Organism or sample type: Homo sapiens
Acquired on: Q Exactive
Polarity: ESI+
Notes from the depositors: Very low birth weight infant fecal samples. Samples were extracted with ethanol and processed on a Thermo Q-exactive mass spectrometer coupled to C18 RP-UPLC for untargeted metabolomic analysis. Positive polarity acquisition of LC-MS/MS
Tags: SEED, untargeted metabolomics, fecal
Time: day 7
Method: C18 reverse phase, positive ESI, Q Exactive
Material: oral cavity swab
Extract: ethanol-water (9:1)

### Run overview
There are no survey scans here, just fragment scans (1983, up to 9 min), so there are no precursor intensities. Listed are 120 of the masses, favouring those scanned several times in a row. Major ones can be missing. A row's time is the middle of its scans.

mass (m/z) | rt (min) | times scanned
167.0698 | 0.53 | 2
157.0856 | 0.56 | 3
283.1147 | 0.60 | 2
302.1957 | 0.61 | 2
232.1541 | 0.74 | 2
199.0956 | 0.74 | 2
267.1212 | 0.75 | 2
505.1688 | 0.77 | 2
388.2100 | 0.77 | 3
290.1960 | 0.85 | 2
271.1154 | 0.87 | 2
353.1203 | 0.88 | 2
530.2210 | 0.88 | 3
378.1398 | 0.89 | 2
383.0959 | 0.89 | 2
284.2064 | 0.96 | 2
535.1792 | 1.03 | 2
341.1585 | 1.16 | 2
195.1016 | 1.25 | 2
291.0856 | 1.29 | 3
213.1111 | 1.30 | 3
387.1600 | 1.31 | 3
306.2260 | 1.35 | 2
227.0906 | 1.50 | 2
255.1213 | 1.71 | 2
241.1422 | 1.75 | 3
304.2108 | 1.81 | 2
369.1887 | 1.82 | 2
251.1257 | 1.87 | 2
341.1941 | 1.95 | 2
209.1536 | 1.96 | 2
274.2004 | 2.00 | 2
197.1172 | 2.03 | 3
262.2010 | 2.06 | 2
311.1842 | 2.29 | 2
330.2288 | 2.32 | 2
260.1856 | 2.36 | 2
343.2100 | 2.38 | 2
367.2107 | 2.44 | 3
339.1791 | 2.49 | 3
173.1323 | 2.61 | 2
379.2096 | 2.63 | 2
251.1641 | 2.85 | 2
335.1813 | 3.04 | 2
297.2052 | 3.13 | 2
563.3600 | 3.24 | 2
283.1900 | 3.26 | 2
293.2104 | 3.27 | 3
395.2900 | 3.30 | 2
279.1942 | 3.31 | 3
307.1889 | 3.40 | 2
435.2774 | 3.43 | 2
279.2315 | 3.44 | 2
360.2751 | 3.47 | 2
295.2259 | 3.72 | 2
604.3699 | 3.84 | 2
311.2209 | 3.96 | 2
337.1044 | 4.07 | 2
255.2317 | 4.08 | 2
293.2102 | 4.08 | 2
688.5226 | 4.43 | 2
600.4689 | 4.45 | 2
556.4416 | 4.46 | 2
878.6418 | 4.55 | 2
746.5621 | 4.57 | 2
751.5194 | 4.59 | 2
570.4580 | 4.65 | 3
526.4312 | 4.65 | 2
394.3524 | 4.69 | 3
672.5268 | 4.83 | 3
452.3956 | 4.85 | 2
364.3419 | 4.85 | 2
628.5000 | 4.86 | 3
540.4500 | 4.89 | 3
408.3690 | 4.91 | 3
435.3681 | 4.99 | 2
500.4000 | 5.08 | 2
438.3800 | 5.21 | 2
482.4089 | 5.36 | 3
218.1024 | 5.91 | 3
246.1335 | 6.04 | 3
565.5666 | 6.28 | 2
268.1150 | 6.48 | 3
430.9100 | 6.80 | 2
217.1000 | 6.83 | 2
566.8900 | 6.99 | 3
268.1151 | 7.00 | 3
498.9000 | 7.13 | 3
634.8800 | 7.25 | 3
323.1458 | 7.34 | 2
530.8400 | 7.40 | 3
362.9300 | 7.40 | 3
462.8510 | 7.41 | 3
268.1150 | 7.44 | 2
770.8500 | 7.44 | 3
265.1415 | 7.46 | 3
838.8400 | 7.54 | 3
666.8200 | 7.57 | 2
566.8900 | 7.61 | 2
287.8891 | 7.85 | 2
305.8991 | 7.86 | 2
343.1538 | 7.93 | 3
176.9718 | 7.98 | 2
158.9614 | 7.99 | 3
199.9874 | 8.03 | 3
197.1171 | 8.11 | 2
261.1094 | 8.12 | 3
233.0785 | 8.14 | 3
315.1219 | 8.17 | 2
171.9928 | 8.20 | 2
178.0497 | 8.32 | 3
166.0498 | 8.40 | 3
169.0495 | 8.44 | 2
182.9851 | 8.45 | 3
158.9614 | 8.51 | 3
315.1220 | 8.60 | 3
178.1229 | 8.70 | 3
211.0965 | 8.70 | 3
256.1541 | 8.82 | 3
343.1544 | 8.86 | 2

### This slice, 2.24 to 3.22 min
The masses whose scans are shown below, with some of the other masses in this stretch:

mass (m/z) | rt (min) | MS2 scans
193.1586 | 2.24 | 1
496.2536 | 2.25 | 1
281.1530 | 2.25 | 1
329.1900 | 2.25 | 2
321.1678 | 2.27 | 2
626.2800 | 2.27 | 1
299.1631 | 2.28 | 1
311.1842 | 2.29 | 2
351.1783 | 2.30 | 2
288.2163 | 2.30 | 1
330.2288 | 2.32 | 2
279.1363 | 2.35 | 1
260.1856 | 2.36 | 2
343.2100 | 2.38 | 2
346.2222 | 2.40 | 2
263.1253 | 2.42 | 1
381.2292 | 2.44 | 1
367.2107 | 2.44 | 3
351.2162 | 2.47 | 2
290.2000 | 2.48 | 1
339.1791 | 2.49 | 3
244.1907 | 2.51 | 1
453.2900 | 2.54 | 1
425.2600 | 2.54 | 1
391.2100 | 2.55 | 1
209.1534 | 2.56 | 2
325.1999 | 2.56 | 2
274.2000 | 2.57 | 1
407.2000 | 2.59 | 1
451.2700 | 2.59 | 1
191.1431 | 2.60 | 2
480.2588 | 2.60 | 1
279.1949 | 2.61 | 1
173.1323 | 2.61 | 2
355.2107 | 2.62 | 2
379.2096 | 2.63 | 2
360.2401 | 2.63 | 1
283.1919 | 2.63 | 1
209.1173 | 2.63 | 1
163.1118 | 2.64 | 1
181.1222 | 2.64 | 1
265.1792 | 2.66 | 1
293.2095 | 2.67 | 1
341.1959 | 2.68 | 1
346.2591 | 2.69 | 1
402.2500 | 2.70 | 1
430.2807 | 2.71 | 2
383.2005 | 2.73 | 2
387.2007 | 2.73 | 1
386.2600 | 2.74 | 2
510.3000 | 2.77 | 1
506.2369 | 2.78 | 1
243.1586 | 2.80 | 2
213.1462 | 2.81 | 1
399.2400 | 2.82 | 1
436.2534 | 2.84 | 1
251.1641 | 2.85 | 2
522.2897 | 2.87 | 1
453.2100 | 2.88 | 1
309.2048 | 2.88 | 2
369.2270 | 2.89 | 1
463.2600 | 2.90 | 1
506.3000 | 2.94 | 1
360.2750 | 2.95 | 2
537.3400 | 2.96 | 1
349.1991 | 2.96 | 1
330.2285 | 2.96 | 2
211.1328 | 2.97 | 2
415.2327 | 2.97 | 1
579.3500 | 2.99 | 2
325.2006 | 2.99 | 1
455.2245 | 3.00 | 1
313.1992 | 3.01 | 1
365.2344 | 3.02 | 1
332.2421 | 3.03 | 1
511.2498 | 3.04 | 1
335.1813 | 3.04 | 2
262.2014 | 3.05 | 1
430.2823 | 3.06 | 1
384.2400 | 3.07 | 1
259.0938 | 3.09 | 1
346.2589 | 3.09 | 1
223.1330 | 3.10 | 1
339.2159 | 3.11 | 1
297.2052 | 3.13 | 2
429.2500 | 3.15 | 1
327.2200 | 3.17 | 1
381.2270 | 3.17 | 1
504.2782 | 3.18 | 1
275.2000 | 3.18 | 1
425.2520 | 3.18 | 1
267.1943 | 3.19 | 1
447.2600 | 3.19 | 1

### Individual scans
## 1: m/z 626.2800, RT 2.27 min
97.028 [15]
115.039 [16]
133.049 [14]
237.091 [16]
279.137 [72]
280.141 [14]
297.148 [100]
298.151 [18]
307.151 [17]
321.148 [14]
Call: C30H44NO13+; most likely C30H40O13 as [M+NH4]+. No structure assigned.
Fragment ions:
321.148: C21H21O3+
297.148: C19H21O3+
279.137: C19H19O2+
237.091: C16H13O2+
133.049: C5H9O4+
115.039: C5H7O3+
97.028: C5H5O2+

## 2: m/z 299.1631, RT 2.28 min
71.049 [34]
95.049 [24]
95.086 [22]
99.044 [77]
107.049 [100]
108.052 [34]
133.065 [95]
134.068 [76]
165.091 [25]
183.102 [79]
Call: Ion formula C19H23O3+; adduct and structure open.
Fragment ions:
183.102: C10H15O3+
165.091: C10H13O2+
133.065: C9H9O+
107.049: C7H7O+
99.044: C5H7O2+
95.086: C7H11+
95.049: C6H7O+
71.049: C4H7O+

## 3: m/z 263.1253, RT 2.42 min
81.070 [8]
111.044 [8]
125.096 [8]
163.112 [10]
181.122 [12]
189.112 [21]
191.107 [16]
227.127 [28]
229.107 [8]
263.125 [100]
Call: Ion formula C13H20NaO4+; adduct and structure open. Another ion of the same compound would help confirm this.
Fragment ions:
263.125: C13H20NaO4+ precursor
227.127: C12H19O4+ (CHNa lost)
191.107: C12H15O2+
189.112: C9H17O4+ (C4H3Na lost)
181.122: C11H17O2+ (C2H3NaO2 lost)
163.112: C11H15O+
111.044: C6H7O2+
81.070: C6H9+

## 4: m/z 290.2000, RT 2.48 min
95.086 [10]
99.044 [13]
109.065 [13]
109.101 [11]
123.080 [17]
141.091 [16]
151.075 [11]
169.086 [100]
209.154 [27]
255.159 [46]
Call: Fragments with one fitting formula: 109.101 C8H13+, 95.086 C7H11+. Formula: undetermined. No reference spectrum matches.

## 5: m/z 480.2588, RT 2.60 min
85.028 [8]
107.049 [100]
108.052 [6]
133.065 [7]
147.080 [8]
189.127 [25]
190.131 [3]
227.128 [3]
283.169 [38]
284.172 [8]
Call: [M+NH4]+ of 2-[1,7-bis(4-hydroxyphenyl)heptan-3-yloxy]-6-(hydroxymethyl)oxane-3,4,5-triol (C25H34O8); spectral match. OCC1OC(OC(CCCCc2ccc(O)cc2)CCc2ccc(O)cc2)C(O)C(O)C1O Stereochemistry is not determined.
Fragment ions:
283.169: C19H23O2+
189.127: C13H17O+
147.080: C10H11O+
133.065: C9H9O+
107.049: C7H7O+
85.028: C4H5O2+

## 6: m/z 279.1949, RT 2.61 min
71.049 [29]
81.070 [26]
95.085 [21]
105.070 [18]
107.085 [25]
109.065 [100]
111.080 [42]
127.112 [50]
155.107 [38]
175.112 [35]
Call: Ion formula C17H27O3+; adduct and structure open.
Fragment ions:
175.112: C12H15O+
155.107: C9H15O2+
127.112: C8H15O+
111.080: C7H11O+
109.065: C7H9O+
107.085: C8H11+
105.070: C8H9+
95.085: C7H11+
81.070: C6H9+
71.049: C4H7O+

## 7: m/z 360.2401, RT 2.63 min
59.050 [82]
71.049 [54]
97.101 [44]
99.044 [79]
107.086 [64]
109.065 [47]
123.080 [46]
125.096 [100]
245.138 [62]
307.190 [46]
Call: C18H34NO6+; most likely C18H30O6 as [M+NH4]+. No structure assigned.
Fragment ions:
307.190: C18H27O4+ (2 H2O + NH3 lost)
245.138: C12H21O5+
109.065: C7H9O+
107.086: C8H11+
99.044: C5H7O2+
97.101: C7H13+
71.049: C4H7O+
59.050: C3H7O+

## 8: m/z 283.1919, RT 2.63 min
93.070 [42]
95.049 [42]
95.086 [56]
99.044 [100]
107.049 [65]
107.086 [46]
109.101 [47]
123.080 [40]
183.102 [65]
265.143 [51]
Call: Ion formula C16H27O4+; adduct and structure open. Another ion of the same compound would help confirm this.
Fragment ions:
183.102: C10H15O3+
109.101: C8H13+
107.086: C8H11+
107.049: C7H7O+
99.044: C5H7O2+
95.086: C7H11+
95.049: C6H7O+
93.070: C7H9+

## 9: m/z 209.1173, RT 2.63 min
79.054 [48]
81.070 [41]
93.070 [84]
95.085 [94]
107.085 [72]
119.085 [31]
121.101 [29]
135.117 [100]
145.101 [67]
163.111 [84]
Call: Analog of Dihydroactinidiolide (CC1(C)CCCC2(C)OC(=O)C=C12); mass difference +27.9949, +CO. Ion C12H17O3+, neutral C12H16O3. The formula is firmer than the structure.
Fragment ions:
163.111: C11H15O+ (CH2O2 lost)
145.101: C11H13+ (CH2O2 + H2O lost)
135.117: C10H15+ (C2H2O3 lost)
119.085: C9H11+ (C3H6O3 lost)
107.085: C8H11+
95.085: C7H11+
93.070: C7H9+
81.070: C6H9+
79.054: C6H7+

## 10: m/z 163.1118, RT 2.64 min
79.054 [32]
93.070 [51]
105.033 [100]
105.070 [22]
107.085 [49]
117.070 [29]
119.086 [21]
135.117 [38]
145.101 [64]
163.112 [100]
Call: Ion formula C11H15O+; adduct and structure open.
Fragment ions:
163.112: C11H15O+ precursor
145.101: C11H13+ (H2O lost)
135.117: C10H15+ (CO lost)
119.086: C9H11+ (C2H4O lost)
117.070: C9H9+ (C2H6O lost)
107.085: C8H11+ (C3H4O lost)
105.070: C8H9+ (C3H6O lost)
105.033: C7H5O+ (C4H10 lost)
93.070: C7H9+ (C4H6O lost)
79.054: C6H7+ (C5H8O lost)

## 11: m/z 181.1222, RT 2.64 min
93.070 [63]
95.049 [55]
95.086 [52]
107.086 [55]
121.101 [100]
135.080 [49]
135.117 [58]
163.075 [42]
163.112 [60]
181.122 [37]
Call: Ion formula C11H17O2+; adduct and structure open.
Fragment ions:
181.122: C11H17O2+ precursor
163.112: C11H15O+ (H2O lost)
135.117: C10H15+ (CH2O2 lost)
107.086: C8H11+ (C3H6O2 lost)
95.086: C7H11+ (C4H6O2 lost)
95.049: C6H7O+ (C5H10O lost)
93.070: C7H9+ (C4H8O2 lost)

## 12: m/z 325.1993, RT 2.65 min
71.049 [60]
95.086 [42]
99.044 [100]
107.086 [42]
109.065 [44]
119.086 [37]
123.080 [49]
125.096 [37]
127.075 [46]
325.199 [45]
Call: Ion formula C18H29O5+; adduct and structure open.
Fragment ions:
325.199: C18H29O5+ precursor
127.075: C7H11O2+
119.086: C9H11+
109.065: C7H9O+
107.086: C8H11+
99.044: C5H7O2+
95.086: C7H11+
71.049: C4H7O+

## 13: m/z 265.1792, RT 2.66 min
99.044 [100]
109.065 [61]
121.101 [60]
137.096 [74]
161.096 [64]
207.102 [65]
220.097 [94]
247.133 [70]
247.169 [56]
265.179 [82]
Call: Ion formula C16H25O3+; adduct and structure open.
Fragment ions:
265.179: C16H25O3+ precursor
247.169: C16H23O2+ (H2O lost)
207.102: C12H15O3+ (C4H10 lost)
161.096: C11H13O+
137.096: C9H13O+
109.065: C7H9O+
99.044: C5H7O2+

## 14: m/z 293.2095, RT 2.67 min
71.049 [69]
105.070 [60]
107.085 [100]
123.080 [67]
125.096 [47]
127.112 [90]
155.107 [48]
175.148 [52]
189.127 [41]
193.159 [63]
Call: Ion formula C18H29O3+; adduct and structure open.
Fragment ions:
193.159: C13H21O+
189.127: C13H17O+
175.148: C13H19+
155.107: C9H15O2+
127.112: C8H15O+
107.085: C8H11+
105.070: C8H9+
71.049: C4H7O+

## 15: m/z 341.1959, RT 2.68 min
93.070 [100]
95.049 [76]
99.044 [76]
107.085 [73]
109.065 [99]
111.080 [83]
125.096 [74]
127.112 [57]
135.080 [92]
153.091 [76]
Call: Ion formula C18H29O6+; adduct and structure open.
Fragment ions:
153.091: C9H13O2+
127.112: C8H15O+
111.080: C7H11O+
109.065: C7H9O+
107.085: C8H11+
99.044: C5H7O2+
95.049: C6H7O+
93.070: C7H9+

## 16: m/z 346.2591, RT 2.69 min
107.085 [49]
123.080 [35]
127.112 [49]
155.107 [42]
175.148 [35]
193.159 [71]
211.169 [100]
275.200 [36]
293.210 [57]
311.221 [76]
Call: C18H36NO5+; most likely C18H32O5 as [M+NH4]+. No structure assigned.
Fragment ions:
311.221: C18H31O4+ (H2O + NH3 lost)
293.210: C18H29O3+ (2 H2O + NH3 lost)
275.200: C18H27O2+
211.169: C13H23O2+
175.148: C13H19+
155.107: C9H15O2+
127.112: C8H15O+
107.085: C8H11+

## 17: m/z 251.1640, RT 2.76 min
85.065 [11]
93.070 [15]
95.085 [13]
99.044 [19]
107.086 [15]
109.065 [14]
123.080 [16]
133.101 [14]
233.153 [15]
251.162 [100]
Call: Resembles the [M+H-H2O]+ spectrum of 2-Methyl-6-methylidene-9-propan-2-yl-11-oxatricyclo[6.2.1.01,5]undecan-8-ol (C=C1CC2(O)OC3(CC2C(C)C)C(C)CCC13, m/z 219.1743); the precursor differs by +O2. Ion formula C15H23O3+. Treat the relationship as a lead only.
Fragment ions:
251.162: C15H23O3+ precursor
233.153: C15H21O2+ (H2O lost)
109.065: C7H9O+
107.086: C8H11+
99.044: C5H7O2+
95.085: C7H11+
93.070: C7H9+
85.065: C5H9O+

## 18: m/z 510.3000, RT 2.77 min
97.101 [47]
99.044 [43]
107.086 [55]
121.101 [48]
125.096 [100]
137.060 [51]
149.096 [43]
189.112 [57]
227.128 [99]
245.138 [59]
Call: Fragments with one fitting formula: 107.086 C8H11+, 97.101 C7H13+. Formula candidates: C26H44N3O5S+, score 0.08. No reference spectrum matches.

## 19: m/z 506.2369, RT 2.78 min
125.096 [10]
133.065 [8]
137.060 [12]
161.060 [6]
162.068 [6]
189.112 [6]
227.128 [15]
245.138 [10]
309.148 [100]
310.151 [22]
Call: C26H36NO9+; most likely C26H32O9 as [M+NH4]+. No structure assigned.
Fragment ions:
309.148: C20H21O3+
245.138: C12H21O5+
227.128: C12H19O4+
189.112: C9H17O4+
161.060: C10H9O2+
137.060: C8H9O2+
133.065: C9H9O+

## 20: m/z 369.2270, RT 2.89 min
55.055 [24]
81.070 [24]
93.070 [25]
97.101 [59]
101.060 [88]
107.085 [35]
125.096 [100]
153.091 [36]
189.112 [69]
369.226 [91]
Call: Level 3: related to the [M+H-H2O]+ ion of 2-[5-[2-[2-[5-(2-oxopropyl)oxolan-2-yl]propanoyloxy]butyl]oxolan-2-yl]propanoic acid, CCC(CC1CCC(C(C)C(=O)O)O1)OC(=O)C(C)C1CCC(CC(C)=O)O1, with -C (-12.0000 Da). Ion formula C20H33O6+. The formula is firmer than the structure.
Fragment ions:
369.226: C20H33O6+ precursor
189.112: C9H17O4+
153.091: C9H13O2+
107.085: C8H11+
101.060: C5H9O2+
97.101: C7H13+
93.070: C7H9+
81.070: C6H9+
55.055: C4H7+

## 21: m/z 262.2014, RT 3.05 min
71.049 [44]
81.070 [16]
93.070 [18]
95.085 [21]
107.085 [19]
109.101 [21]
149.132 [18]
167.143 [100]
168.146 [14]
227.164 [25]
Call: C13H28NO4+; most likely C13H24O4 as [M+NH4]+. No structure assigned.
Fragment ions:
227.164: C13H23O3+ (H2O + NH3 lost)
167.143: C11H19O+
149.132: C11H17+
109.101: C8H13+
107.085: C8H11+
95.085: C7H11+
93.070: C7H9+
81.070: C6H9+
71.049: C4H7O+

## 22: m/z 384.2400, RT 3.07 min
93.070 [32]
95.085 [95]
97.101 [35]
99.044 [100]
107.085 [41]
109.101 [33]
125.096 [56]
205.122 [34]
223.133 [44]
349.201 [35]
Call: C20H34NO6+; most likely C20H30O6 as [M+NH4]+. No structure assigned.
Fragment ions:
349.201: C20H29O5+ (H2O + NH3 lost)
223.133: C13H19O3+
205.122: C13H17O2+
109.101: C8H13+
107.085: C8H11+
99.044: C5H7O2+
97.101: C7H13+
95.085: C7H11+
93.070: C7H9+

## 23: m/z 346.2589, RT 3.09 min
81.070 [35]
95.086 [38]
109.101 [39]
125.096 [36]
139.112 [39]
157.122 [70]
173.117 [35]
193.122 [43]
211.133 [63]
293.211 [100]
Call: C18H36NO5+; most likely C18H32O5 as [M+NH4]+. No structure assigned.
Fragment ions:
293.211: C18H29O3+ (2 H2O + NH3 lost)
173.117: C9H17O3+
157.122: C9H17O2+
139.112: C9H15O+
109.101: C8H13+
95.086: C7H11+
81.070: C6H9+

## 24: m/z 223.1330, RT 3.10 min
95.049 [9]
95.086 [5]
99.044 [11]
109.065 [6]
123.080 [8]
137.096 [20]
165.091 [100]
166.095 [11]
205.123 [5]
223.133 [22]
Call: Ion formula C13H19O3+; adduct and structure open.
Fragment ions:
223.133: C13H19O3+ precursor
205.123: C13H17O2+ (H2O lost)
165.091: C10H13O2+ (C3H6O lost)
137.096: C9H13O+ (C4H6O2 lost)
109.065: C7H9O+
99.044: C5H7O2+
95.086: C7H11+
95.049: C6H7O+

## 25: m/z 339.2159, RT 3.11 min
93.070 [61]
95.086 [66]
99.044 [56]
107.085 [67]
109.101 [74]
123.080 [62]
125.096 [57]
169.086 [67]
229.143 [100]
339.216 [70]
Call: Ion formula C19H31O5+; adduct and structure open.
Fragment ions:
339.216: C19H31O5+ precursor
229.143: C12H21O4+
169.086: C9H13O3+
109.101: C8H13+
107.085: C8H11+
99.044: C5H7O2+
95.086: C7H11+
93.070: C7H9+

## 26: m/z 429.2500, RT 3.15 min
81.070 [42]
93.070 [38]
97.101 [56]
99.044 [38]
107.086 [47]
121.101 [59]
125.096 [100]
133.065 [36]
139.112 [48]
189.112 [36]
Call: Ion formula C22H37O8+; adduct and structure open.
Fragment ions:
189.112: C9H17O4+
139.112: C9H15O+
133.065: C9H9O+
107.086: C8H11+
99.044: C5H7O2+
97.101: C7H13+
93.070: C7H9+
81.070: C6H9+

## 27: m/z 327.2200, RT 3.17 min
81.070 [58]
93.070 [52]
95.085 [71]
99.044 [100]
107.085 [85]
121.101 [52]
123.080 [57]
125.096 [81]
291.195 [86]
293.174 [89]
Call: Fragments with one fitting formula: 107.085 C8H11+, 95.085 C7H11+, 93.070 C7H9+, 81.070 C6H9+. Formula: undetermined. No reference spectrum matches.

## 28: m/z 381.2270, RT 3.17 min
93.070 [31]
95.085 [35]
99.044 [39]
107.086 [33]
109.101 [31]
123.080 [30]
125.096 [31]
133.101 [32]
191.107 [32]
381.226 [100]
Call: Best ion formula, uncertain: C21H33O6+.
Fragment ions:
381.226: C21H33O6+ precursor
191.107: C12H15O2+
109.101: C8H13+
107.086: C8H11+
99.044: C5H7O2+
95.085: C7H11+
93.070: C7H9+

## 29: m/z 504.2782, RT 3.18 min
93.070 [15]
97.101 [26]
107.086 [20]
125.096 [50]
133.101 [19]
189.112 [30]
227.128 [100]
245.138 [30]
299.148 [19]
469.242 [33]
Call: Best ion formula, uncertain: C24H42NO10+. A better scan would help confirm this.
Fragment ions:
469.242: C24H37O9+ (H2O + NH3 lost)
299.148: C15H23O6+
245.138: C12H21O5+
227.128: C12H19O4+
189.112: C9H17O4+
107.086: C8H11+
97.101: C7H13+
93.070: C7H9+

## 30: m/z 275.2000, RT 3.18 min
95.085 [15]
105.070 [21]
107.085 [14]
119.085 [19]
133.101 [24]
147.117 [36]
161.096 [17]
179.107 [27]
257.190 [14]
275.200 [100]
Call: Ion formula C18H27O2+; adduct and structure open. Class: Fatty Acyls.
Fragment ions:
275.200: C18H27O2+ precursor
257.190: C18H25O+ (H2O lost)
179.107: C11H15O2+ (C7H12 lost)
161.096: C11H13O+
147.117: C11H15+
119.085: C9H11+
107.085: C8H11+
105.070: C8H9+
95.085: C7H11+

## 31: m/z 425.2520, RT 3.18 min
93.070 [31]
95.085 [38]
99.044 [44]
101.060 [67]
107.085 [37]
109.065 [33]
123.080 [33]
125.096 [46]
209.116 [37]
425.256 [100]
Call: Fragments with one fitting formula: 107.085 C8H11+, 95.085 C7H11+, 93.070 C7H9+. Formula candidates: C23H37O7+, score 0.43. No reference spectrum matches. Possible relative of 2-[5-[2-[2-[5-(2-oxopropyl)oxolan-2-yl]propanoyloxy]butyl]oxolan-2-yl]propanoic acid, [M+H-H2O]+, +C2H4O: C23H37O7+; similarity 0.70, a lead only.

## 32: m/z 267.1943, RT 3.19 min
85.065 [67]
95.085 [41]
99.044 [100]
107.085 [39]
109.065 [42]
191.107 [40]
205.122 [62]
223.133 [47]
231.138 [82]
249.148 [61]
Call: Ion formula C16H27O3+; adduct and structure open.
Fragment ions:
223.133: C13H19O3+ (C3H8 lost)
205.122: C13H17O2+
109.065: C7H9O+
107.085: C8H11+
99.044: C5H7O2+
95.085: C7H11+
85.065: C5H9O+

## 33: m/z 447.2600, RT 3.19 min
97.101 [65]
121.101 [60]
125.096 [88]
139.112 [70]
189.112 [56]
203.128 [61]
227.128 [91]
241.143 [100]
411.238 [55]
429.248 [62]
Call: Best ion formula, uncertain: C22H39O9+.
Fragment ions:
429.248: C22H37O8+ (H2O lost)
411.238: C22H35O7+ (2 H2O lost)
241.143: C13H21O4+
227.128: C12H19O4+
203.128: C10H19O4+
189.112: C9H17O4+
139.112: C9H15O+
97.101: C7H13+

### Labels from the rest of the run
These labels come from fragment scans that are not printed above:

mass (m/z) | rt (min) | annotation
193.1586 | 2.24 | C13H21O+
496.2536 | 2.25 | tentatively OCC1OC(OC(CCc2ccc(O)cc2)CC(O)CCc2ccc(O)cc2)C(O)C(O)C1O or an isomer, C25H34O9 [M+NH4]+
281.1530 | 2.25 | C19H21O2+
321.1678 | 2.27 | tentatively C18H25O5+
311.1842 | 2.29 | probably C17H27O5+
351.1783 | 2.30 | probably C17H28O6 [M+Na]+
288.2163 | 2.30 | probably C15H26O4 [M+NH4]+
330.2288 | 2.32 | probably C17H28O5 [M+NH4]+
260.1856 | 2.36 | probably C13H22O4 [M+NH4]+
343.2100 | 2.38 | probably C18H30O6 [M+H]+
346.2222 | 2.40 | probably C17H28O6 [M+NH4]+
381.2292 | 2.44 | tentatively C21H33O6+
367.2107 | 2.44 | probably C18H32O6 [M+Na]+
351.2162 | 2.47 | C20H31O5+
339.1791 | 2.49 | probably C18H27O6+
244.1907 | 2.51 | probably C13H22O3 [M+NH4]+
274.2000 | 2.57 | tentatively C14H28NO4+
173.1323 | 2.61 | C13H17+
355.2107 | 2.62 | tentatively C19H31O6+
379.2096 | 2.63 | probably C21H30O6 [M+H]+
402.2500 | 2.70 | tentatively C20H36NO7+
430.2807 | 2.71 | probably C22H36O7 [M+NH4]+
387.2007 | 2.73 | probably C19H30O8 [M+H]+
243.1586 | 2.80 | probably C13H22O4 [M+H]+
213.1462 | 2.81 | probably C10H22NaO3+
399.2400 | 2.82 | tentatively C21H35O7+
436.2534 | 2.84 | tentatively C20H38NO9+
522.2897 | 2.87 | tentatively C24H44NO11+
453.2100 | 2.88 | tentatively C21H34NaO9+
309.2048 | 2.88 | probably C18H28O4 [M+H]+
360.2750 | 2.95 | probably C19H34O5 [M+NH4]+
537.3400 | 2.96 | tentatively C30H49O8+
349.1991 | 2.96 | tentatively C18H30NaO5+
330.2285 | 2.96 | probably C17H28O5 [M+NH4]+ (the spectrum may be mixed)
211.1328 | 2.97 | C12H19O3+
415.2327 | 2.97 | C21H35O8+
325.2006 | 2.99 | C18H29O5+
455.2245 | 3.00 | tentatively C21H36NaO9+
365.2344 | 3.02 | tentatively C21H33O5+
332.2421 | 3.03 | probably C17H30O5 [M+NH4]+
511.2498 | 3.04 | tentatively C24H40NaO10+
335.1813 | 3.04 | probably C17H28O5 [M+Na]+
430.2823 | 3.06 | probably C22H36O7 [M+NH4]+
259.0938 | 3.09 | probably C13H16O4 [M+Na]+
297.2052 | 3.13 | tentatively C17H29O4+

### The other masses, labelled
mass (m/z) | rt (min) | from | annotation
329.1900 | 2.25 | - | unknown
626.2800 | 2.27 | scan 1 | probably C30H40O13 [M+NH4]+
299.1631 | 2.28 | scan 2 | C19H23O3+
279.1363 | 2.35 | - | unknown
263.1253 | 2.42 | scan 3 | probably C13H20NaO4+
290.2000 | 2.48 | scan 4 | unknown
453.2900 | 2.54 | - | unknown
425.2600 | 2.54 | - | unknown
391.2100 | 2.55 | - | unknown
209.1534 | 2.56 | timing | probably [M+H-H2O]+ of the molecule that gives 244.1907 (C13H22O3)
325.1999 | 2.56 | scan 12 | C18H29O5+
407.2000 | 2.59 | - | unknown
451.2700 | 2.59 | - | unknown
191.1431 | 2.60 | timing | probably [M+H-2H2O]+ of the molecule that gives 244.1907 (C13H22O3)
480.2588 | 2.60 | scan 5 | putatively 2-[1,7-bis(4-hydroxyphenyl)heptan-3-yloxy]-6-(hydroxymethyl)oxane-3,4,5-triol or an isomer, C25H34O8 [M+NH4]+
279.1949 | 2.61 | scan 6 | C17H27O3+
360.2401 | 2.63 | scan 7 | probably C18H30O6 [M+NH4]+
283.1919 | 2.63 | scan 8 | probably C16H27O4+
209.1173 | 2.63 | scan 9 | C12H17O3+
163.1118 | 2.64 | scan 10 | C11H15O+
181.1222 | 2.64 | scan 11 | C11H17O2+
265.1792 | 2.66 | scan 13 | C16H25O3+
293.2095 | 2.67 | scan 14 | C18H29O3+
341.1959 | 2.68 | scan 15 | C18H29O6+
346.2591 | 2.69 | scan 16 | probably C18H32O5 [M+NH4]+
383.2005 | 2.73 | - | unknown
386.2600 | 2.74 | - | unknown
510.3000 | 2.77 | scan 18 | unknown
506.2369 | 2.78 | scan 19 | probably C26H32O9 [M+NH4]+
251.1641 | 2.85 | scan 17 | C15H23O3+
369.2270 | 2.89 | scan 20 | C20H33O6+
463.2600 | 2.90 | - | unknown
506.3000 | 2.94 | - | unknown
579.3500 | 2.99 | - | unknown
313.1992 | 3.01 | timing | probably [M+H]+ of the molecule that gives 335.1813 (C17H28O5)
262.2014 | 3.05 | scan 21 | probably C13H24O4 [M+NH4]+
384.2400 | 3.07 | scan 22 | probably C20H30O6 [M+NH4]+
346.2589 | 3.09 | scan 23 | probably C18H32O5 [M+NH4]+
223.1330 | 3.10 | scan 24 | C13H19O3+
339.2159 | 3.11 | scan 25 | C19H31O5+
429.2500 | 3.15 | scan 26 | C22H37O8+
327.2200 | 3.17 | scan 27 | unknown
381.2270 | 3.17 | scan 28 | tentatively C21H33O6+
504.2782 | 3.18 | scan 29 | tentatively C24H42NO10+
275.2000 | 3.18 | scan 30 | C18H27O2+
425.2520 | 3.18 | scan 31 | unknown
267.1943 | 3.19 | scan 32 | C16H27O3+
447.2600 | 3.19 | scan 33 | tentatively C22H39O9+

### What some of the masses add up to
- At 2.51 min, 3 masses probably come from one molecule, C13H22O3: 244.1907 [M+NH4]+, 209.1534 [M+H-H2O]+ and 191.1431 [M+H-2H2O]+.
- At 3.04 min, 2 masses probably come from one molecule, C17H28O5: 335.1813 [M+Na]+ and 313.1992 [M+H]+.